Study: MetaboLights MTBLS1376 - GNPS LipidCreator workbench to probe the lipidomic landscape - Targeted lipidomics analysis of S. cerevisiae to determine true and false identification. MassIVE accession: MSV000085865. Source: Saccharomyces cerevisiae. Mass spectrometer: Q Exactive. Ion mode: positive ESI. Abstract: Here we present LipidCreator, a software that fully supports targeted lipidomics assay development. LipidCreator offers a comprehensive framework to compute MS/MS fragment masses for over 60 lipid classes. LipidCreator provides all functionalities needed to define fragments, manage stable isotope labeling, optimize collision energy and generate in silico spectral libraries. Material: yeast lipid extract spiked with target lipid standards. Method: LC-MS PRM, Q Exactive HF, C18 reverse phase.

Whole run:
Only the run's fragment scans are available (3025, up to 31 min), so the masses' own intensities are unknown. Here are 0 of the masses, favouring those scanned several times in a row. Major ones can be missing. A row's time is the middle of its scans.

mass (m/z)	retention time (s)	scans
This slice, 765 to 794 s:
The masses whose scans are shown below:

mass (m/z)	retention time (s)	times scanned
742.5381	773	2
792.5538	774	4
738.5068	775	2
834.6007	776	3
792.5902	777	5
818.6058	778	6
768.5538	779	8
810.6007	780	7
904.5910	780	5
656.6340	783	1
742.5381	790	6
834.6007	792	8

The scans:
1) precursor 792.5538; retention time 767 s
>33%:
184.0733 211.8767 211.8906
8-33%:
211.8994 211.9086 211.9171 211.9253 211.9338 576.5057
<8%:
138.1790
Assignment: Ion formula C45H79NO8P+; adduct and structure open. Much of the strong signal is not assigned to this ion.

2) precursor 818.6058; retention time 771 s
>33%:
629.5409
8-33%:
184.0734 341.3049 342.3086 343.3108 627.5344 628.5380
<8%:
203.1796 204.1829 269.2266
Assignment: Likely formula C48H86NO8P ([M+H-H2O]+, ion C48H85NO7P+). Estimated probability 0.73.
Peak assignments:
- 627.5344: C41H71O4+
- 341.3049: C21H41O3+

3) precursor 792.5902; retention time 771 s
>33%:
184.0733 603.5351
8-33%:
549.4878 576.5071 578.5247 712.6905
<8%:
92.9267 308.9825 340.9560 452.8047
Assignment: [M+H]+ of PC O-38:6, C46H82NO7P (rule-based lipid annotation).
Peak assignments:
- 603.5351: C39H71O4+
- 549.4878: C35H65O4+

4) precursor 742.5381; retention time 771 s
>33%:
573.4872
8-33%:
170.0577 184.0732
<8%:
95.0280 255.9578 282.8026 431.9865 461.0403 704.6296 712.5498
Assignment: Likely formula C41H76NO8P ([M+H]+, ion C41H77NO8P+). Estimated probability 0.97. Class: Glycerophospholipids.
Peak assignments:
- 573.4872: C37H65O4+
- 170.0577: C4H13NO4P+

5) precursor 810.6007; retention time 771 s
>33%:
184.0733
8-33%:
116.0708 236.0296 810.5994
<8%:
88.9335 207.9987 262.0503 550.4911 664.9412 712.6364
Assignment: [M+H]+ of PC 38:4, C46H84NO8P (rule-based lipid annotation).
Peak assignments:
- 810.5994: precursor
- 116.0708: C5H10NO2+

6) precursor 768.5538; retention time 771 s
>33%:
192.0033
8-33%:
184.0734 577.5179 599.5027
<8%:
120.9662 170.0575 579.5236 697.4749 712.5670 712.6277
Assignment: Likely formula C43H78NO8P ([M+H]+, ion C43H79NO8P+). Estimated probability 0.85.
Peak assignments:
- 599.5027: C39H67O4+
- 577.5179: C37H69O4+
- 170.0575: C4H13NO4P+

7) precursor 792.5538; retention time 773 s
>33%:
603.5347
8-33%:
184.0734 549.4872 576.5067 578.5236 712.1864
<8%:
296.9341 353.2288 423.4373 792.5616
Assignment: Ion formula probably C45H79NO8P+. Estimated probability 0.89. Class: Glycerophospholipids. A better scan would help confirm this.
Peak assignments:
- 792.5616: precursor
- 603.5347: C39H71O4+
- 549.4872: C35H65O4+

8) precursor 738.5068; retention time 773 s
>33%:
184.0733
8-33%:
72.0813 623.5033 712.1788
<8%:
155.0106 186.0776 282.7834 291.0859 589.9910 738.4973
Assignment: Ion formula probably C41H73NO8P+. Estimated probability 0.89. Class: Glycerophospholipids.
Peak assignments:
- 623.5033: C37H70NO4P+•
- 155.0106: C3H8O5P+
- 72.0813: C4H10N+

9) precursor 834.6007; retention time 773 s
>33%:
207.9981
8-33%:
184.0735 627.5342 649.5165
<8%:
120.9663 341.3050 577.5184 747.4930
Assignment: Ion formula probably C48H85NO8P+. Much of the strong signal is not assigned to this ion.

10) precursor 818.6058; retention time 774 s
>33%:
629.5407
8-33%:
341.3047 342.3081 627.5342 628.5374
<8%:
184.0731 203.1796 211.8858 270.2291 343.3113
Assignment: Ion formula probably C48H85NO7P+.

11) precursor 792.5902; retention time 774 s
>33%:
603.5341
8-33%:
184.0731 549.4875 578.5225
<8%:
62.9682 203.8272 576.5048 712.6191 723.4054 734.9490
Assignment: Tentatively the lipid PC O-38:6 (C46H82NO7P, [M+H]+). Estimated probability 0.61.
Peak assignments:
- 603.5341: C39H71O4+
- 549.4875: C35H65O4+

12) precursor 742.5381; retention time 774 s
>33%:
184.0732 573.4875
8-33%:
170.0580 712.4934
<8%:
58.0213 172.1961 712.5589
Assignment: Ion formula C41H77NO8P+; adduct and structure open. Estimated probability 0.99.
Peak assignments:
- 712.4934: C39H71NO8P+
- 573.4875: C37H65O4+
- 170.0580: C4H13NO4P+

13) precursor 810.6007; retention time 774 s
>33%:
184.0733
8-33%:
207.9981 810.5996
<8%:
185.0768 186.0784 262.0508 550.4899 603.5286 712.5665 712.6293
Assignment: [M+H]+ of PC 38:4, C46H84NO8P (rule-based lipid annotation).

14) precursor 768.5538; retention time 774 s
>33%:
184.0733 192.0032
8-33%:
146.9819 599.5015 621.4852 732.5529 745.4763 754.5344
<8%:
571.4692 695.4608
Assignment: Likely formula C43H78NO8P ([M+H]+, ion C43H79NO8P+). Estimated probability 0.88.
Peak assignments:
- 621.4852: C34H70O7P+

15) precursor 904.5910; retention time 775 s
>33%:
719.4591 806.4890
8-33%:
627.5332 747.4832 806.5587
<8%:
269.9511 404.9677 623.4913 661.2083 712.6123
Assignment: Ion formula probably C47H87NO13P+.

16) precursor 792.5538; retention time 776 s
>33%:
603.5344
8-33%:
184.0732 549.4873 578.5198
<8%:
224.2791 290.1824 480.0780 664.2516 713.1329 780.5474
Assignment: Ion formula probably C45H79NO8P+.
Peak assignments:
- 603.5344: C39H71O4+
- 549.4873: C35H65O4+

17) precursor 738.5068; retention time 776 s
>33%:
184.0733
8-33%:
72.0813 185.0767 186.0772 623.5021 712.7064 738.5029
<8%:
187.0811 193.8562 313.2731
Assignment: Ion formula probably C41H73NO8P+. Estimated probability 0.89. Class: Glycerophospholipids.
Peak assignments:
- 738.5029: precursor
- 313.2731: C19H37O3+
- 72.0813: C4H10N+

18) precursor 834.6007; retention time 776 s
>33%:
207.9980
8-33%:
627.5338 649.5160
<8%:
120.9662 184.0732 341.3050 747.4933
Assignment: Ion formula probably C48H85NO8P+. Much of the strong signal is not assigned to this ion.

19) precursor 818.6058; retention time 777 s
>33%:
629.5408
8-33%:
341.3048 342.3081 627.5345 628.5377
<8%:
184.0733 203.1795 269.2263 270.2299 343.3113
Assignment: Ion formula probably C48H85NO7P+.

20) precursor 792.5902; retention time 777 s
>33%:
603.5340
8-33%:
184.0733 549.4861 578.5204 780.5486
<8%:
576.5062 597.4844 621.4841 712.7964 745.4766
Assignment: Tentatively the lipid PC O-38:6 (C46H82NO7P, [M+H]+). Estimated probability 0.60.
Peak assignments:
- 621.4841: C34H70O7P+
- 603.5340: C39H71O4+
- 597.4844: C32H70O7P+

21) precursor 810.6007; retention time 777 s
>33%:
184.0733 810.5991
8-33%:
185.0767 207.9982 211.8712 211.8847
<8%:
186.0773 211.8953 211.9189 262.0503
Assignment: [M+H]+ of PC 38:4, C46H84NO8P (rule-based lipid annotation).

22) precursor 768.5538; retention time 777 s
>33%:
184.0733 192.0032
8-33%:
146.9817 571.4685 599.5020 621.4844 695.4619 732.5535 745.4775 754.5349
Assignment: Likely formula C43H78NO8P ([M+H]+, ion C43H79NO8P+). Estimated probability 0.88.
Peak assignments:
- 621.4844: C34H70O7P+

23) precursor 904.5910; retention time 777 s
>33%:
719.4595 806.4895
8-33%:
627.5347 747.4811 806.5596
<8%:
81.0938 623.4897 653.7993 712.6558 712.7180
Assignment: Ion formula probably C47H87NO13P+.

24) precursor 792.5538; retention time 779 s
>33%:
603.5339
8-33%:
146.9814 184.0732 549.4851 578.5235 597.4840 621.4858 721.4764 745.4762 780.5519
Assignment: Ion formula probably C45H79NO8P+.
Peak assignments:
- 621.4858: C34H70O7P+
- 603.5339: C39H71O4+

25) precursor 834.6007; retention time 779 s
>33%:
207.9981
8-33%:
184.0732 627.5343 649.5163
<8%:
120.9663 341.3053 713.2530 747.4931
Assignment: Ion formula probably C48H85NO8P+. Much of the strong signal is not assigned to this ion.

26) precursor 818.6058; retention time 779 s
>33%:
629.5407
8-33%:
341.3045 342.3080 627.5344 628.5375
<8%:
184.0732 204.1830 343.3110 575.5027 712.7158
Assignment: Ion formula probably C48H85NO7P+.

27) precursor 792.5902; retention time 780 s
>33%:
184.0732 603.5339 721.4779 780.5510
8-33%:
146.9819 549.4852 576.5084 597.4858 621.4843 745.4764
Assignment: Tentatively the lipid PC 38:4 (C46H84NO8P, [M+H-H2O]+). Estimated probability 0.64.
Peak assignments:
- 621.4843: C34H70O7P+
- 603.5339: C39H71O4+
- 597.4858: C32H70O7P+

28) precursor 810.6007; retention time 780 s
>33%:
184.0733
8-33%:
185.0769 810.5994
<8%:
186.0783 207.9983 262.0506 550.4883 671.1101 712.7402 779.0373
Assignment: phosphatidylcholine; PC 38:4; C46H84NO8P; [M+H]+.

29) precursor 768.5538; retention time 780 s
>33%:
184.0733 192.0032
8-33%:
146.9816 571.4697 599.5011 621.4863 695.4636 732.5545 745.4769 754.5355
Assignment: Likely formula C43H78NO8P ([M+H]+, ion C43H79NO8P+). Estimated probability 0.87.
Peak assignments:
- 695.4636: C39H68O8P+
- 621.4863: C34H70O7P+

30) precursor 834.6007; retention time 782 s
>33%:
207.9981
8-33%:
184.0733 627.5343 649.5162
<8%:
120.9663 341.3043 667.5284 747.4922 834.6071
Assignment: Ion formula probably C48H85NO8P+. Much of the strong signal is not assigned to this ion.

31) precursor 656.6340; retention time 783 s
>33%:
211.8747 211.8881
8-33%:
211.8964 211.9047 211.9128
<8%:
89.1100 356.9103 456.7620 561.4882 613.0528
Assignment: Reads as inorganic or metal-containing ion. Estimated probability 0.80.

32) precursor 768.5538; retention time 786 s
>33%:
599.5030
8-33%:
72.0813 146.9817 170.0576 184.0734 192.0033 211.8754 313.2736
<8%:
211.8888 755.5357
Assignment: Ion formula C43H79NO8P+; adduct and structure open. Estimated probability 0.99. Class: Glycerophospholipids.
Peak assignments:
- 599.5030: C39H67O4+
- 313.2736: C19H37O3+
- 170.0576: C4H13NO4P+
- 72.0813: C4H10N+

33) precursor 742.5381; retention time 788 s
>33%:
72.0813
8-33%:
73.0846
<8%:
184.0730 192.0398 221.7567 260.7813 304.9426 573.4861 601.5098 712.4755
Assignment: [M+H]+ of C41H76NO8P; a weak lead is CCCCCCCCC=CCC=CCC=CCCCC(=O)OC(COC(=O)CCCCCCCCCCCCC)COP(=O)(O)OCCN(C)C or something close to it. A better scan would help confirm this. Estimated probability 0.51.
Peak assignments:
- 72.0813: C4H10N+

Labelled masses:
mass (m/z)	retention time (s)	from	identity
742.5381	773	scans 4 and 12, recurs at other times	probably C41H76NO8P [M+H]+ (perhaps background, or a peak's tail)
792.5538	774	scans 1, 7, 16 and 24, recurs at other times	probably C45H79NO8P+ (the spectrum may be mixed) (perhaps background, or a peak's tail)
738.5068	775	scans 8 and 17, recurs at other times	tentatively C41H73NO8P+ (perhaps background, or a peak's tail)
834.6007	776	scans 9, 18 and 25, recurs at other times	tentatively C48H85NO8P+ (the spectrum may be mixed) (perhaps background, or a peak's tail)
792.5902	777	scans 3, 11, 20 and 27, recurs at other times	PC O-38:6, C46H82NO7P [M+H]+ (perhaps background, or a peak's tail)
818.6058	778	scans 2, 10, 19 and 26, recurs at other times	probably C48H86NO8P [M+H-H2O]+ (perhaps background, or a peak's tail)
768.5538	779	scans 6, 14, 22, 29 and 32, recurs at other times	probably C43H78NO8P [M+H]+ (perhaps background, or a peak's tail)
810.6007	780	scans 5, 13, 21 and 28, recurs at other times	PC 38:4, C46H84NO8P [M+H]+ (perhaps background, or a peak's tail)
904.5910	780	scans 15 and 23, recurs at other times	tentatively C47H87NO13P+ (perhaps background, or a peak's tail)
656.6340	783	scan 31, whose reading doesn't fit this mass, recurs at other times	unknown (perhaps background, or a peak's tail)
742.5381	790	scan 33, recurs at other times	tentatively CCCCCCCCC=CCC=CCC=CCCCC(=O)OC(COC(=O)CCCCCCCCCCCCC)COP(=O)(O)OCCN(C)C or an isomer, C41H76NO8P [M+H]+ (perhaps background, or a peak's tail)
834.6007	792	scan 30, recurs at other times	tentatively C48H85NO8P+ (the spectrum may be mixed) (perhaps background, or a peak's tail)